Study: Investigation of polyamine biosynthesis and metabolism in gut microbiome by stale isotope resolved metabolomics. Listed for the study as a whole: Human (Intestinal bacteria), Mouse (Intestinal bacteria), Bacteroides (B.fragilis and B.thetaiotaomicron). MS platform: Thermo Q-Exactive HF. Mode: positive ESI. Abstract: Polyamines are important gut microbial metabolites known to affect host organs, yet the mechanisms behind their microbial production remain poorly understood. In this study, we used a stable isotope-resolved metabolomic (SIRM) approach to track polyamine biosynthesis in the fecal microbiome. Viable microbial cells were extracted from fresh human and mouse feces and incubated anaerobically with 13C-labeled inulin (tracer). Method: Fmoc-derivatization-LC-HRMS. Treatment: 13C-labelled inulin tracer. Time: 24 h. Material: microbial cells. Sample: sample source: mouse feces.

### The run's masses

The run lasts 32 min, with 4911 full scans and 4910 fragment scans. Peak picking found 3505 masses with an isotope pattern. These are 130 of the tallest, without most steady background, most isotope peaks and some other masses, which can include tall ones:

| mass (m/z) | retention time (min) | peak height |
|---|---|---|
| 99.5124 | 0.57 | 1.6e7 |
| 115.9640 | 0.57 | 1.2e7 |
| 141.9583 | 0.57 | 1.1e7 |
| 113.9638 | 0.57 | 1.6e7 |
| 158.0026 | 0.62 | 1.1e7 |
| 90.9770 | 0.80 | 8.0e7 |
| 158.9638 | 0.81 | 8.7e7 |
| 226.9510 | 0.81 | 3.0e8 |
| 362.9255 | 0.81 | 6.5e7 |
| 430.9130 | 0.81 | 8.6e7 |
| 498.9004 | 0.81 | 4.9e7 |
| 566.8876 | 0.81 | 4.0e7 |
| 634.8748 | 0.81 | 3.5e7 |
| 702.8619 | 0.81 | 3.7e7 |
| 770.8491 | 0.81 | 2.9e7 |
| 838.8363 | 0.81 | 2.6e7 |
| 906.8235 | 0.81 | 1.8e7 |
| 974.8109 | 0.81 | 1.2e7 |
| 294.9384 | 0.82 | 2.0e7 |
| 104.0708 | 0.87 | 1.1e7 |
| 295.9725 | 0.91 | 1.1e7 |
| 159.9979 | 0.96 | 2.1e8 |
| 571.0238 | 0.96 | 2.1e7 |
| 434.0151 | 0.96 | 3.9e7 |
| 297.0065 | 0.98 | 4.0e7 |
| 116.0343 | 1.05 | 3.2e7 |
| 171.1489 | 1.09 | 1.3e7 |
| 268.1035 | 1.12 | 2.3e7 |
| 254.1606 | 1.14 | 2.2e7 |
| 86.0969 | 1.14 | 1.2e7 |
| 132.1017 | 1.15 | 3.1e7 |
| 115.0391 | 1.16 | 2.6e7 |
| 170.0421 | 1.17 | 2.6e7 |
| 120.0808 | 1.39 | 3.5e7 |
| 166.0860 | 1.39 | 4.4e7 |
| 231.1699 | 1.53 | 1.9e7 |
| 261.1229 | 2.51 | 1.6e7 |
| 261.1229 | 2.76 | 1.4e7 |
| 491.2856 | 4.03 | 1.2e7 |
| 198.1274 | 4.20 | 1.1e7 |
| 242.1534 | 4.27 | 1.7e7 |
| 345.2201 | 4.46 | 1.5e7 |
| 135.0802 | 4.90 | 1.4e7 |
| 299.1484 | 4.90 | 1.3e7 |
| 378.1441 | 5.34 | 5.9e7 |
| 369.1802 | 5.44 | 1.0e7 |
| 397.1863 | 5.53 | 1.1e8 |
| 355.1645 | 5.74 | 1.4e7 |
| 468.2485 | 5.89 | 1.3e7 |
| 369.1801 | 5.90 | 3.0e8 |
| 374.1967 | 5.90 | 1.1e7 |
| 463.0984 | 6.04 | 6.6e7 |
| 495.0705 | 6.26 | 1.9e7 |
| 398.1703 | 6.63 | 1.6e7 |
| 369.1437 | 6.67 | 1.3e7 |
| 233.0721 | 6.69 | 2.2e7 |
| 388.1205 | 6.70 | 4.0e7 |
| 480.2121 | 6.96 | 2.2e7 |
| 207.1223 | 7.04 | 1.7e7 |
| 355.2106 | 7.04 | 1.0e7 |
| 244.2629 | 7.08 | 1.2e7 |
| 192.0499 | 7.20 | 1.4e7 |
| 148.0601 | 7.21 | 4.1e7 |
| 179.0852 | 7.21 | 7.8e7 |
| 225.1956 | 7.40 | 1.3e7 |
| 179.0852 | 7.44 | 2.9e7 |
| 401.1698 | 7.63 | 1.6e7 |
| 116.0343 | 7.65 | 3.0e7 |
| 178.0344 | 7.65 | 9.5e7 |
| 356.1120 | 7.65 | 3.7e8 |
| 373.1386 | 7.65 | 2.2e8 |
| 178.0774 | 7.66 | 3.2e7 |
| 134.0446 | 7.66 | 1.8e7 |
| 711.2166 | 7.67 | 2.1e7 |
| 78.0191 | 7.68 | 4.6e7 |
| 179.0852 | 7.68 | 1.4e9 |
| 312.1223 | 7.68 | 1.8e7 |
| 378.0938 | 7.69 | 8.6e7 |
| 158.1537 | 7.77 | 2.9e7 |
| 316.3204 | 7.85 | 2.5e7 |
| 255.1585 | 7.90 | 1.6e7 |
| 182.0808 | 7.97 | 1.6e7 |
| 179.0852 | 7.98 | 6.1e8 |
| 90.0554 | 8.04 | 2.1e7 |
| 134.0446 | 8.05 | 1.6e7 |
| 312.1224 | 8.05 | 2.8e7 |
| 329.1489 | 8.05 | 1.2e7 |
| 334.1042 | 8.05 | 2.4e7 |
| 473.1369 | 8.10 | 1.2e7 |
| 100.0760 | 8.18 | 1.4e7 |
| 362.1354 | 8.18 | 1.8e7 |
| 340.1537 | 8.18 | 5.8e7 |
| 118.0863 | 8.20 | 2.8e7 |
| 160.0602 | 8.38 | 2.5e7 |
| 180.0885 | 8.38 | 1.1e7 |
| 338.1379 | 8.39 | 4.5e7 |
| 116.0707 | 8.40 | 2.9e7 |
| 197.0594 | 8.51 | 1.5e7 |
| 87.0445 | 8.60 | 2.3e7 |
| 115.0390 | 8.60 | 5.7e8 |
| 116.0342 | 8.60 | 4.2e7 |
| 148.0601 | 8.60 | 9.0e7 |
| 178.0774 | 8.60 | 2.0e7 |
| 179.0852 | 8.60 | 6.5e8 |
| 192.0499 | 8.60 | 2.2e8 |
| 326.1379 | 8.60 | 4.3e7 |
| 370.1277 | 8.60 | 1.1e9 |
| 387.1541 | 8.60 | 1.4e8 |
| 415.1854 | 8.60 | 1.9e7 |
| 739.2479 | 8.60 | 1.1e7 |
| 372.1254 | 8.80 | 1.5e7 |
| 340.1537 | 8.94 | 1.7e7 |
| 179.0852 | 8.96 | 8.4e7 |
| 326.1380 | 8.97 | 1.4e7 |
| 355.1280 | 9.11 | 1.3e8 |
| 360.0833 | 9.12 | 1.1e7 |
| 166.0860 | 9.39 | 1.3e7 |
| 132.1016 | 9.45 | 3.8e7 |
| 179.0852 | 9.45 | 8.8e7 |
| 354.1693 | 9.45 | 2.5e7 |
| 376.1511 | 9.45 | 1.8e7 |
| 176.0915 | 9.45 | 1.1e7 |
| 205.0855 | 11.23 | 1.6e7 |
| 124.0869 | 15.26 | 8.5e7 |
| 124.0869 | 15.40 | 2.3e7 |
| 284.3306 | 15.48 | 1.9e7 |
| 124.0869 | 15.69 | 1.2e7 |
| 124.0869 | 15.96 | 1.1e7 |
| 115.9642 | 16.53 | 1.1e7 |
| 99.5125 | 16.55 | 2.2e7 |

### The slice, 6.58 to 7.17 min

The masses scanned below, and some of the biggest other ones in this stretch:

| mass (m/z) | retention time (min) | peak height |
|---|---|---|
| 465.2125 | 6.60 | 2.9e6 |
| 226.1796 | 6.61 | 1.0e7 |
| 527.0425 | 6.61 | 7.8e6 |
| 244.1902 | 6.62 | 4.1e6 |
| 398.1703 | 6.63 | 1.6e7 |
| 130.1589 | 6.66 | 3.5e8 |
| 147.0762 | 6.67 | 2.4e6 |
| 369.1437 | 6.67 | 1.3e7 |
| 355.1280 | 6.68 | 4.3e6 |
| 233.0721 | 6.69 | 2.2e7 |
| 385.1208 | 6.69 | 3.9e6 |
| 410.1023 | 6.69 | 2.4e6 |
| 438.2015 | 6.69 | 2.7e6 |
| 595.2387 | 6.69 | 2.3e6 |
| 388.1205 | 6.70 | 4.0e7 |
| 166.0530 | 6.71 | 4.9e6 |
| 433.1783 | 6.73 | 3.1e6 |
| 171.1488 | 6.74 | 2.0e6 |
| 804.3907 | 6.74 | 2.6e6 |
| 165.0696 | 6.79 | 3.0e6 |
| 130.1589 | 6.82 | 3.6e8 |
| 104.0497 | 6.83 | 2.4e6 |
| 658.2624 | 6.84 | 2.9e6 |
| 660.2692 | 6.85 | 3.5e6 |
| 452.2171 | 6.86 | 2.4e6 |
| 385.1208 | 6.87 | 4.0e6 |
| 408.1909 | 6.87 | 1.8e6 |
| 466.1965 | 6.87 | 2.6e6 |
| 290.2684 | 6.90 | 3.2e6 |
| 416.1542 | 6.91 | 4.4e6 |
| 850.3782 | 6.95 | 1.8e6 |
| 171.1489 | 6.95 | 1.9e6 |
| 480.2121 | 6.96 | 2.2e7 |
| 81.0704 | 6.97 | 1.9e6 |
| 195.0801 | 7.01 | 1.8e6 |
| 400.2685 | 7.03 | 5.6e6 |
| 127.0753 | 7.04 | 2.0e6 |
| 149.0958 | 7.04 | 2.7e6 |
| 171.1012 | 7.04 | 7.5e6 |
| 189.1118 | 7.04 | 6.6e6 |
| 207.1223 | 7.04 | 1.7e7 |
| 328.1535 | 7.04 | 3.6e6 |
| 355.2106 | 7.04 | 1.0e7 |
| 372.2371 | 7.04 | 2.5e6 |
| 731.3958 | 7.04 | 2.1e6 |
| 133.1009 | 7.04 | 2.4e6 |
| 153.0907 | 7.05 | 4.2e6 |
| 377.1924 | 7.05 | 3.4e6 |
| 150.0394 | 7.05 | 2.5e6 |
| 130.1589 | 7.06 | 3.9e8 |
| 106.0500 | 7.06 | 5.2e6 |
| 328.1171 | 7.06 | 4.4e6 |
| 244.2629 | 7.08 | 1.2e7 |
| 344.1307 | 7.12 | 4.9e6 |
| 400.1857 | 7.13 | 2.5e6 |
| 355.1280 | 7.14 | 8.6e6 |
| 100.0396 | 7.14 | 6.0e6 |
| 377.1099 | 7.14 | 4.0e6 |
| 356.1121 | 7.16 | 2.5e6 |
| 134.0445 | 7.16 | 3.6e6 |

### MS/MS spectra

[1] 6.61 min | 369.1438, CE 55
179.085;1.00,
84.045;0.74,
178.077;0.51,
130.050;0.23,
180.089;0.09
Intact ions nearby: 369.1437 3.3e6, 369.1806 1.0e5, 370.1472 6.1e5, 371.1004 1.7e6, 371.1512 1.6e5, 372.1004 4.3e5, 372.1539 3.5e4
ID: Ion C20H21N2O5+, likely [M+H]+ of C20H20N2O5; structure open. Estimated probability 0.88. Likely class: Carboxylic acids and derivatives.
Assigned peaks:
179.085 = C14H11+
178.077 = C14H10+•
130.050 = C5H8NO3+
84.045 = C4H6NO+
Ranked candidates:
50% Fmoc-glutamine, NC(=O)CCC(NC(=O)OCC1c2ccccc2-c2ccccc21)C(=O)O as [M+H]+
4% O=C(O)C1CCC(=O)N1C(=O)OCC1c2ccccc2-c2ccccc21 as [M+NH4]+
3% O=C1CC(C(=O)O)N(C(=O)OCC2c3ccccc3-c3ccccc32)C1 as [M+NH4]+
43% none of these

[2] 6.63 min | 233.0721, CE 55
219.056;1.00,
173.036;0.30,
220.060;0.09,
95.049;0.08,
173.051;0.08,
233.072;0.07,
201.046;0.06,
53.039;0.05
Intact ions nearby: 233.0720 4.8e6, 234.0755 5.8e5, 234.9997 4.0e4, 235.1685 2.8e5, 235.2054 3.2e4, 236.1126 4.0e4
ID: Likely calcium adduct ion: CaC11H15NO2+. Estimated probability 0.71.

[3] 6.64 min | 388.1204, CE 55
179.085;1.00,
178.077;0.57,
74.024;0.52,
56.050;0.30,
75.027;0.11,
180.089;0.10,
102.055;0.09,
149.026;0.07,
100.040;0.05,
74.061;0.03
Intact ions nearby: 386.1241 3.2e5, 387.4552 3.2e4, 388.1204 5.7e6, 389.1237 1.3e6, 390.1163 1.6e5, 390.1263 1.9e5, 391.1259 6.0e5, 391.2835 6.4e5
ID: [M+H]+ of C20H21NO5S; best candidate, uncertain: C[S+]([O-])CCC(NC(=O)OCC1c2ccccc2-c2ccccc21)C(=O)O. Estimated probability 0.68. Likely class: Fluorenes.
Assigned peaks:
179.085 = C14H11+
178.077 = C14H10+•
149.026 = C5H9O3S+
102.055 = C4H8NO2+
100.040 = C4H6NO2+
74.024 = C2H4NO2+
56.050 = C3H6N+
Ranked candidates for C20H21NO5S [M+H]+:
68% C[S+]([O-])CCC(NC(=O)OCC1c2ccccc2-c2ccccc21)C(=O)O
32% none of these

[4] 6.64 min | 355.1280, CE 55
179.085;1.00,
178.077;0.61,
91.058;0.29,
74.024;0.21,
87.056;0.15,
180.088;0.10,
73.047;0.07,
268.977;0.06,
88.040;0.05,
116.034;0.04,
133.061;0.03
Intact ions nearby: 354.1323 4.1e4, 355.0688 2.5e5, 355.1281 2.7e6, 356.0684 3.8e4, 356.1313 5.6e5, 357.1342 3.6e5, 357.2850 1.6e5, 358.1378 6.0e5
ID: Fragments with one fitting formula: 87.056 C3H7N2O+. Candidate ion formulas, none certain: C11H23N4O7S+ 0.11.

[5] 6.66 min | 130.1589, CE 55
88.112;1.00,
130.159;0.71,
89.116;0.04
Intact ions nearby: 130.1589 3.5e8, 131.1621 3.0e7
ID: Ion formula C8H20N+; adduct and structure open. Estimated probability 1.00. Likely class: Organonitrogen compounds. May be an in-source fragment.
Assigned peaks:
130.159 = C8H20N+ (precursor)
88.112 = C5H14N+ (loss of C3H6)

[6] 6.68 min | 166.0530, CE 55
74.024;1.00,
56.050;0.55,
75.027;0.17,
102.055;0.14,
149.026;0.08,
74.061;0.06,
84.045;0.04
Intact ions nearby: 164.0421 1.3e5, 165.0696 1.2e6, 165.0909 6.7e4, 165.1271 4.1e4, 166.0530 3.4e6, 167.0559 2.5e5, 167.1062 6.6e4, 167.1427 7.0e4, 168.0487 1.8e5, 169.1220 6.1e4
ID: [M+H]+ of C5H11NO3S, probably Methionine sulfoxide, C[S+]([O-])CCC(N)C(=O)O. Estimated probability 0.86. Likely class: Carboxylic acids and derivatives.
Assigned peaks:
149.026 = C5H9O3S+ (loss of NH3)
102.055 = C4H8NO2+ (piece *CCC(N)C(=O)O)
74.061 = C3H8NO+ (loss of C2H4O2S)
74.024 = C2H4NO2+ (loss of C3H8OS)
56.050 = C3H6N+
Ranked candidates for C5H11NO3S [M+H]+:
86% Methionine sulfoxide, C[S+]([O-])CCC(N)C(=O)O
14% none of these

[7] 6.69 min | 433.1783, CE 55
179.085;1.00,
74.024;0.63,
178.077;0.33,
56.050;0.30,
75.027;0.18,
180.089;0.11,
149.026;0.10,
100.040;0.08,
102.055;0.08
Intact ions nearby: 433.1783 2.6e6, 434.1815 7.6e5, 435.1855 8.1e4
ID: Fragments with one fitting formula: 102.055 C4H8NO2+, 100.040 C4H6NO2+.

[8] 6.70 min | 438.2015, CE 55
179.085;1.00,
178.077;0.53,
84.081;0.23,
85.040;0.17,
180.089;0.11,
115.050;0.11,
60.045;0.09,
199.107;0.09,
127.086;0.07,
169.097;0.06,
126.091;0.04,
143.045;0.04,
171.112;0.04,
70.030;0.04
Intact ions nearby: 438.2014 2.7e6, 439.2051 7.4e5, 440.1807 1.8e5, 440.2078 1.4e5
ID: Ion C24H28N3O5+, likely [M+H]+ of C24H27N3O5; structure open. Estimated probability 0.83. Likely class: Fluorenes.
Assigned peaks:
199.107 = C9H15N2O3+
179.085 = C14H11+
178.077 = C14H10+•
169.097 = C8H13N2O2+
127.086 = C6H11N2O+
126.091 = C7H12NO+
115.050 = C4H7N2O2+
85.040 = C3H5N2O+
84.081 = C5H10N+
60.045 = C2H6NO+

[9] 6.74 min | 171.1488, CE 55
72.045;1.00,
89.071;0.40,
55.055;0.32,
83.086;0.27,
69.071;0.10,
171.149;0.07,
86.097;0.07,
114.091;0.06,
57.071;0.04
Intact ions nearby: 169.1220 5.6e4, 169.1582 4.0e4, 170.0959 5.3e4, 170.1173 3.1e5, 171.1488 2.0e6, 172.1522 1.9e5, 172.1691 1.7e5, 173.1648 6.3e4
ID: Ion C9H19N2O+, likely [M+H]+ of C9H18N2O; structure open. Estimated probability 0.93.
Assigned peaks:
171.149 = C9H19N2O+ (precursor)
114.091 = C6H12NO+ (loss of C3H7N)
89.071 = C3H9N2O+ (loss of C6H10)
86.097 = C5H12N+ (loss of C4H7NO)
83.086 = C6H11+ (loss of C3H8N2O)
72.045 = C3H6NO+ (loss of C6H13N)
69.071 = C5H9+
55.055 = C4H7+
Ranked candidates for C9H18N2O [M+H]+:
19% 3-Cyclohexyl-1,1-dimethylurea, CN(C)C(=O)NC1CCCCC1
81% none of these

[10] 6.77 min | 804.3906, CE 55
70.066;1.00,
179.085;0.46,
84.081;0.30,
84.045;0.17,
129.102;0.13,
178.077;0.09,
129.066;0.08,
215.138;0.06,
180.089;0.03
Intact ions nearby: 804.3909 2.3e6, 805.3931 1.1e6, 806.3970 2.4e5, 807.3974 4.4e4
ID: Fragments with one fitting formula: 129.102 C6H13N2O+, 129.066 C5H9N2O2+, 84.081 C5H10N+, 84.045 C4H6NO+.

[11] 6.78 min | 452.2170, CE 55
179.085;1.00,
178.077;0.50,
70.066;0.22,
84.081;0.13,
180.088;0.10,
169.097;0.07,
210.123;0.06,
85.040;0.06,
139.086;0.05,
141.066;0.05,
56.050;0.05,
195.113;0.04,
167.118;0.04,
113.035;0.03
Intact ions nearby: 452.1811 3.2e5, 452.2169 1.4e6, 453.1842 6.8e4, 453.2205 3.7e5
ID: Fragments with one fitting formula: 169.097 C8H13N2O2+, 141.066 C6H9N2O2+, 85.040 C3H5N2O+, 84.081 C5H10N+.

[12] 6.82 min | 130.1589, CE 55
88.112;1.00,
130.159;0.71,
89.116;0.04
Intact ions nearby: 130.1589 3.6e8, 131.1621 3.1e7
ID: Ion formula C8H20N+; adduct and structure open. Estimated probability 1.00. Likely class: Organonitrogen compounds.
Assigned peaks:
130.159 = C8H20N+ (precursor)
88.112 = C5H14N+ (loss of C3H6)

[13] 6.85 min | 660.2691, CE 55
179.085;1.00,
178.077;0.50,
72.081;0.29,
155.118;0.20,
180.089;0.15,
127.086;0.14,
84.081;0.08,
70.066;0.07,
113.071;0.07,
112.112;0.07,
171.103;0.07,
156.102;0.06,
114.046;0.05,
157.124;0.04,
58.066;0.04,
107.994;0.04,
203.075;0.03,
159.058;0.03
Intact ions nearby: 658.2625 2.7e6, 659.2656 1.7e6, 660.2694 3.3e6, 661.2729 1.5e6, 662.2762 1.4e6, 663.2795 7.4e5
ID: Fragments with one fitting formula: 156.102 C8H14NO2+, 155.118 C8H15N2O+, 127.086 C6H11N2O+, 113.071 C5H9N2O+, 112.112 C7H14N+, 84.081 C5H10N+.

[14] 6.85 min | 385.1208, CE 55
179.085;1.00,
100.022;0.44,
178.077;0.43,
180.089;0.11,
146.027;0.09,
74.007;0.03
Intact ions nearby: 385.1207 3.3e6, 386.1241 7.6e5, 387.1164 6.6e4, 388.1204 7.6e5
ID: Ion C20H21N2O4S+, likely [M+H]+ of C20H20N2O4S; structure open.

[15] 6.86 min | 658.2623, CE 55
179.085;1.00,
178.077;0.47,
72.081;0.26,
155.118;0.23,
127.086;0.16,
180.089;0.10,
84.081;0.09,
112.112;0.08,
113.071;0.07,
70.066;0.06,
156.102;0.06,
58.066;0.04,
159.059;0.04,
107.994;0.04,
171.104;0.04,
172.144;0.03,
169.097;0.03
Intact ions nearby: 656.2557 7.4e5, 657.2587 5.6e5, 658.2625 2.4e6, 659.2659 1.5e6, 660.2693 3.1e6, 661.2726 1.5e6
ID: C31H41FN7O4S2+ fits the precursor's mass; [M+H]+ of C31H40FN7O4S2. Structure not assigned.
Assigned peaks:
178.077 = C9H9FN3+
159.059 = C6H11N2OS+
156.102 = C8H14NO2+
155.118 = C8H15N2O+
127.086 = C6H11N2O+
113.071 = C5H9N2O+
112.112 = C7H14N+
84.081 = C5H10N+
72.081 = C4H10N+
70.066 = C4H8N+
58.066 = C3H8N+

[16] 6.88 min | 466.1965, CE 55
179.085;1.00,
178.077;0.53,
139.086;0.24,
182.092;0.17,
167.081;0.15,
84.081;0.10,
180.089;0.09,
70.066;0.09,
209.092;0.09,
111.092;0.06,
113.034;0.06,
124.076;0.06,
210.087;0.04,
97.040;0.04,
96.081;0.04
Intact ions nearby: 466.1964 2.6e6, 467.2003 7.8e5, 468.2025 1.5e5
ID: Best ion formula, uncertain: C25H28N3O6+. Estimated probability 0.83.
Assigned peaks:
210.087 = C9H12N3O3+
209.092 = C10H13N2O3+
182.092 = C8H12N3O2+
179.085 = C14H11+
178.077 = C14H10+•
167.081 = C8H11N2O2+
139.086 = C7H11N2O+
124.076 = C7H10NO+
113.034 = C4H5N2O2+
111.092 = C6H11N2+
84.081 = C5H10N+
70.066 = C4H8N+

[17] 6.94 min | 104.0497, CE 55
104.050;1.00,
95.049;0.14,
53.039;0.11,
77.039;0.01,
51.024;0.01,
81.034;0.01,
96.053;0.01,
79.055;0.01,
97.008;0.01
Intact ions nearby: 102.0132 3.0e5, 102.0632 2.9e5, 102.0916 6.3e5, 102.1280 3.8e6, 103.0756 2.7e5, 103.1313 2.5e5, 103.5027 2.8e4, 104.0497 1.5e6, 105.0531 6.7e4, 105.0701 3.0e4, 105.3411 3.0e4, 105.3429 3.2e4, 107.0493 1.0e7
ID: Ion formula C7H6N+; adduct and structure open.

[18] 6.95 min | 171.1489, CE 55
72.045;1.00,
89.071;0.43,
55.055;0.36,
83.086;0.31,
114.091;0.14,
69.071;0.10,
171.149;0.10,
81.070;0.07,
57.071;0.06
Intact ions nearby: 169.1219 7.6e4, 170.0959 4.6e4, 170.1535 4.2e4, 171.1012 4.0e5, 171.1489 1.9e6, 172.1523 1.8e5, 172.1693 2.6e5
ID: Ion C9H19N2O+, likely [M+H]+ of C9H18N2O; structure open. Estimated probability 0.90.
Assigned peaks:
171.149 = C9H19N2O+ (precursor)
114.091 = C6H12NO+ (loss of C3H7N)
89.071 = C3H9N2O+ (loss of C6H10)
83.086 = C6H11+ (loss of C3H8N2O)
81.070 = C6H9+ (loss of C3H10N2O)
72.045 = C3H6NO+ (loss of C6H13N)
69.071 = C5H9+
57.071 = C4H9+
55.055 = C4H7+
Ranked candidates for C9H18N2O [M+H]+:
24% 3-Cyclohexyl-1,1-dimethylurea, CN(C)C(=O)NC1CCCCC1
76% none of these

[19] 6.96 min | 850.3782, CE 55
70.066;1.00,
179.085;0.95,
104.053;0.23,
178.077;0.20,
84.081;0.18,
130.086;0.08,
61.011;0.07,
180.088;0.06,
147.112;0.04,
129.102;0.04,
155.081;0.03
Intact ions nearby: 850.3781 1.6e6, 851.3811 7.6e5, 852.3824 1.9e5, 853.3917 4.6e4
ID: Fragments with one fitting formula: 130.086 C6H12NO2+, 84.081 C5H10N+.

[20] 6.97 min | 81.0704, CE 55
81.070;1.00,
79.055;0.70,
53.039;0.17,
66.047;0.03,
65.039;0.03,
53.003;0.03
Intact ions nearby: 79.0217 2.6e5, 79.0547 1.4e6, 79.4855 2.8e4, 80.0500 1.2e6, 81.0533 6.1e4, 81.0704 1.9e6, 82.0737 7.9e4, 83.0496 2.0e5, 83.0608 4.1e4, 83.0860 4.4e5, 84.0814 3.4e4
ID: Losses from the precursor: C2H4 to 53.039. Fragments with one fitting formula: 79.055 C6H7+.

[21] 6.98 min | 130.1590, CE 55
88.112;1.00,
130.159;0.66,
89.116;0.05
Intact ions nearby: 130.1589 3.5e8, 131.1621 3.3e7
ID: Ion formula C8H20N+; adduct and structure open. Estimated probability 1.00. Likely class: Organonitrogen compounds.
Assigned peaks:
130.159 = C8H20N+ (precursor)
88.112 = C5H14N+ (loss of C3H6)

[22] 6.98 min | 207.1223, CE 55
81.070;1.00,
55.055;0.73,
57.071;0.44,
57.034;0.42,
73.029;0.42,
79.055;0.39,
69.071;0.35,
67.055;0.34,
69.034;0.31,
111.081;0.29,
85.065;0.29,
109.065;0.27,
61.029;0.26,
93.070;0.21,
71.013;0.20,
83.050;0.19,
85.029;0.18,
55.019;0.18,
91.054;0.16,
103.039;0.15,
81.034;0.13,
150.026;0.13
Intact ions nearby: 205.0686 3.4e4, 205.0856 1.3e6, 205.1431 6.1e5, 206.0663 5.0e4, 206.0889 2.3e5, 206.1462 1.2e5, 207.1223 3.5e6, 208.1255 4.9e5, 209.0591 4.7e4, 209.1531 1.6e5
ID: Ion C9H19O5+, likely [M+H]+ of C9H18O5; structure open. Estimated probability 0.94.
Assigned peaks:
111.081 = C7H11O+
109.065 = C7H9O+
103.039 = C4H7O3+
93.070 = C7H9+
91.054 = C7H7+
85.065 = C5H9O+
85.029 = C4H5O2+
83.050 = C5H7O+
81.070 = C6H9+
81.034 = C5H5O+
79.055 = C6H7+
73.029 = C3H5O2+
71.013 = C3H3O2+
69.071 = C5H9+
69.034 = C4H5O+
67.055 = C5H7+
61.029 = C2H5O2+
57.071 = C4H9+
57.034 = C3H5O+
55.055 = C4H7+
55.019 = C3H3O+
Ranked candidates for C9H18O5 [M+H]+:
11% 2-(hydroxymethyl)-6-propan-2-yloxane-3,4,5-triol, CC(C)C1OC(CO)C(O)C(O)C1O
4% 2-(1,2-dihydroxyethyl)-5-propan-2-yloxolane-3,4-diol, CC(C)C1OC(C(O)CO)C(O)C1O
85% none of these

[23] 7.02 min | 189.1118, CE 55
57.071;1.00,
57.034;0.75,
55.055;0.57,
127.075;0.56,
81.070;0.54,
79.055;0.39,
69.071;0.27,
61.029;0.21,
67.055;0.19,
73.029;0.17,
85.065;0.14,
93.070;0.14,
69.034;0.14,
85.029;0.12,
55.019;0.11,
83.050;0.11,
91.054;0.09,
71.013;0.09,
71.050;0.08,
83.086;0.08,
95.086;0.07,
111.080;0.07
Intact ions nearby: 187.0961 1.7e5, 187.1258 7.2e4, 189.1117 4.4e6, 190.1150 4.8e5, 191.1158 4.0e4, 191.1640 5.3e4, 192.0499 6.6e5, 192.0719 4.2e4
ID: Elutes with scan 22, and the two masses fit one molecule, C9H18O5, as [M+H]+ there and [M+H-H2O]+ here. The ion is then C9H17O4+.
Assigned peaks:
127.075 = C7H11O2+ (loss of C2H6O2)
111.080 = C7H11O+ (loss of C2H6O3)
95.086 = C7H11+ (loss of C2H6O4)
93.070 = C7H9+
91.054 = C7H7+
85.065 = C5H9O+
85.029 = C4H5O2+
83.086 = C6H11+
83.050 = C5H7O+
81.070 = C6H9+
79.055 = C6H7+
73.029 = C3H5O2+
71.050 = C4H7O+
71.013 = C3H3O2+
69.071 = C5H9+
69.034 = C4H5O+
67.055 = C5H7+
61.029 = C2H5O2+
57.071 = C4H9+
57.034 = C3H5O+
55.055 = C4H7+
55.019 = C3H3O+

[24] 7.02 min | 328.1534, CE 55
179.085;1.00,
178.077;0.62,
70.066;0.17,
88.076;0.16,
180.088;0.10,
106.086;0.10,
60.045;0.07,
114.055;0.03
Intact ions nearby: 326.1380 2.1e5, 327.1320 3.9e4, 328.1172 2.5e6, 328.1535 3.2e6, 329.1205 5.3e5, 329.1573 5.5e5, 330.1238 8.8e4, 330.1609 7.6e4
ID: Ion C19H22NO4+, likely [M+H]+ of C19H21NO4; structure open. Estimated probability 0.98. Likely class: Fluorenes.
Assigned peaks:
179.085 = C14H11+
178.077 = C14H10+•
106.086 = C4H12NO2+
88.076 = C4H10NO+
70.066 = C4H8N+
60.045 = C2H6NO+
Ranked candidates for C19H21NO4 [M+H]+:
45% CC(O)C(CO)NC(=O)OCC1c2ccccc2-c2ccccc21
21% 9H-fluoren-9-ylmethyl N,N-bis(2-hydroxyethyl)carbamate, O=C(OCC1c2ccccc2-c2ccccc21)N(CCO)CCO
34% none of these

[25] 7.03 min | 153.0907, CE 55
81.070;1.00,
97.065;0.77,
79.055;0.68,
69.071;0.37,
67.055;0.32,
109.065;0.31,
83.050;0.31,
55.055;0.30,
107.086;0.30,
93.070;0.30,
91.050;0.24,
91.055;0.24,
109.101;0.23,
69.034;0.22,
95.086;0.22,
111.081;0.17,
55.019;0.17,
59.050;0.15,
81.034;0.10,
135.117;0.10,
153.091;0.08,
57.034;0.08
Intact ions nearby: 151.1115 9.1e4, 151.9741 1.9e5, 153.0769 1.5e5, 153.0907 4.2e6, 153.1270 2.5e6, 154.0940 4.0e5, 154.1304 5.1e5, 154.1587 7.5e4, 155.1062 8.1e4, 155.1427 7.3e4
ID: Ion C9H13O2+, likely [M+H]+ of C9H12O2; structure open. Estimated probability 0.73.
Assigned peaks:
153.091 = C9H13O2+ (precursor)
111.081 = C7H11O+ (loss of C2H2O)
109.101 = C8H13+ (loss of CO2)
109.065 = C7H9O+ (loss of C2H4O)
107.086 = C8H11+ (loss of CH2O2)
97.065 = C6H9O+ (loss of C3H4O)
95.086 = C7H11+ (loss of C2H2O2)
93.070 = C7H9+ (loss of C2H4O2)
91.055 = C7H7+ (loss of C2H6O2)
83.050 = C5H7O+ (loss of C4H6O)
81.070 = C6H9+ (loss of C3H4O2)
81.034 = C5H5O+ (loss of C4H8O)
79.055 = C6H7+ (loss of C3H6O2)
69.071 = C5H9+ (loss of C4H4O2)
69.034 = C4H5O+ (loss of C5H8O)
67.055 = C5H7+ (loss of C4H6O2)
59.050 = C3H7O+ (loss of C6H6O)
57.034 = C3H5O+ (loss of C6H8O)
55.055 = C4H7+ (loss of C5H6O2)
55.019 = C3H3O+ (loss of C6H10O)

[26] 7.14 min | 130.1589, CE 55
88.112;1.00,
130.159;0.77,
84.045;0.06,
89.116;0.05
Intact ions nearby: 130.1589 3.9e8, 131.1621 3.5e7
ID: Ion formula C8H20N+; adduct and structure open. Estimated probability 1.00. Likely class: Organonitrogen compounds.
Assigned peaks:
130.159 = C8H20N+ (precursor)
88.112 = C5H14N+ (loss of C3H6)

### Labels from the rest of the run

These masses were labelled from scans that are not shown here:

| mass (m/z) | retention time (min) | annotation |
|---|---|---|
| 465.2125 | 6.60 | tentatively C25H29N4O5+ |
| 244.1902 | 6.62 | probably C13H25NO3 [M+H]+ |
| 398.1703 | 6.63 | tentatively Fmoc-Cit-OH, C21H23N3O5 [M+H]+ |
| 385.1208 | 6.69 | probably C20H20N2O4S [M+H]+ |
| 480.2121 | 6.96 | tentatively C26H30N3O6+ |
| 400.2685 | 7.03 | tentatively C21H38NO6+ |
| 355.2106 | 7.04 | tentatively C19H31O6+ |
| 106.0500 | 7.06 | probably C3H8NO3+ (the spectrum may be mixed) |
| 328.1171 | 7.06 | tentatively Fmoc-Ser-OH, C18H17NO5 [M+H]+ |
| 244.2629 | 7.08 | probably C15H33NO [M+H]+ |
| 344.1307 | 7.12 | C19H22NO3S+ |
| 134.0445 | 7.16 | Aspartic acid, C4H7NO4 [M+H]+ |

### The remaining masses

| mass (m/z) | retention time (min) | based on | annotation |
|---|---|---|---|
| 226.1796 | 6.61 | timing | probably [M+H-H2O]+ of the molecule that gives 244.1902 (C13H25NO3) |
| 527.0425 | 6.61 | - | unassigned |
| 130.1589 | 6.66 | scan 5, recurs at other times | C8H20N+ (perhaps background, or a peak's tail) |
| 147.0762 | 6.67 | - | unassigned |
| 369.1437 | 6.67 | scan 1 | probably C20H20N2O5 [M+H]+ |
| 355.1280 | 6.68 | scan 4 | unassigned |
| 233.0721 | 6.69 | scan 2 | probably a calcium adduct ion |
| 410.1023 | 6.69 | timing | probably [M+Na]+ of the molecule that gives 388.1205 (C20H21NO5S) |
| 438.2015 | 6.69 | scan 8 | probably C24H27N3O5 [M+H]+ |
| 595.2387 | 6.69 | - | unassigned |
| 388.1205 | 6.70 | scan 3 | tentatively C[S+]([O-])CCC(NC(=O)OCC1c2ccccc2-c2ccccc21)C(=O)O, C20H21NO5S [M+H]+ |
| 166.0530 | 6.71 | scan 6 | likely Methionine sulfoxide, C5H11NO3S [M+H]+ |
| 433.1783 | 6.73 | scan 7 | unassigned |
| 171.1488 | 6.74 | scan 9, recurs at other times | probably C9H18N2O [M+H]+ (perhaps background, or a peak's tail) |
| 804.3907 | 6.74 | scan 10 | unassigned |
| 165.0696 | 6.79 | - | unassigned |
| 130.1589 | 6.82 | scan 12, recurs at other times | C8H20N+ (perhaps background, or a peak's tail) |
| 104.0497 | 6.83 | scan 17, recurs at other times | probably C7H6N+ (perhaps background, or a peak's tail) |
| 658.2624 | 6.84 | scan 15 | probably C31H40FN7O4S2 [M+H]+ |
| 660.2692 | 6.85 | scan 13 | unassigned |
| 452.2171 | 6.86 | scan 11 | unassigned |
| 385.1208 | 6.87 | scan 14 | probably C20H20N2O4S [M+H]+ |
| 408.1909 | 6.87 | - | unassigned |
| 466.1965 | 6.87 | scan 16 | tentatively C25H28N3O6+ |
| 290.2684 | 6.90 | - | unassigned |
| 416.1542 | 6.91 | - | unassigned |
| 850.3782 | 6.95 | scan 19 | unassigned |
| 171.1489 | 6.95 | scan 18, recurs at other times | probably C9H18N2O [M+H]+ (perhaps background, or a peak's tail) |
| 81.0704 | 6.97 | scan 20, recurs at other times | unassigned (perhaps background, or a peak's tail) |
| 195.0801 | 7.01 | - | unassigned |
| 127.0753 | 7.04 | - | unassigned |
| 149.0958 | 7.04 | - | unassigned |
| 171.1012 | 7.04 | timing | probably [M+H-2H2O]+ of the molecule that gives 207.1223 (C9H18O5) |
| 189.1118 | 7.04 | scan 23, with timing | probably [M+H-H2O]+ of the molecule that gives 207.1223 (C9H18O5) |
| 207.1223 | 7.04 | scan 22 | probably C9H18O5 [M+H]+ |
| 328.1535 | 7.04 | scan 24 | probably C19H21NO4 [M+H]+ |
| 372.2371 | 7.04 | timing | probably [M+NH4]+ of the molecule that gives 355.2106 (tentatively C19H30O6) |
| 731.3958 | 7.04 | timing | probably [2M+Na]+ of the molecule that gives 355.2106 (tentatively C19H30O6) |
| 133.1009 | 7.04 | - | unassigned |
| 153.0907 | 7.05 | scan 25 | probably C9H12O2 [M+H]+ |
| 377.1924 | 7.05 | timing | probably [M+Na]+ of the molecule that gives 355.2106 (tentatively C19H30O6) |
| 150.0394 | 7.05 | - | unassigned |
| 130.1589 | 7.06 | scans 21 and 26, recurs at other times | C8H20N+ (perhaps background, or a peak's tail) |
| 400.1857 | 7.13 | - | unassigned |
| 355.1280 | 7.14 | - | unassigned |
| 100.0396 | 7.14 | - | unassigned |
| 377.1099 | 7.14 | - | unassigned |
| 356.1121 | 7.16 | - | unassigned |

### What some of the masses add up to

- At 6.62 min, 2 masses probably come from one molecule, C13H25NO3: 244.1902 [M+H]+ and 226.1796 [M+H-H2O]+.
- At 6.70 min, 2 masses probably come from one molecule, tentatively C[S+]([O-])CCC(NC(=O)OCC1c2ccccc2-c2ccccc21)C(=O)O (C20H21NO5S): 388.1205 [M+H]+ and 410.1023 [M+Na]+.
- At 7.04 min, 3 masses probably come from one molecule, C9H18O5: 207.1223 [M+H]+, 189.1118 [M+H-H2O]+ and 171.1012 [M+H-2H2O]+.
- At 7.04 min, 4 masses probably come from one molecule, C19H30O6: 355.2106 [M+H]+, 377.1924 [M+Na]+, 372.2371 [M+NH4]+ and 731.3958 [2M+Na]+.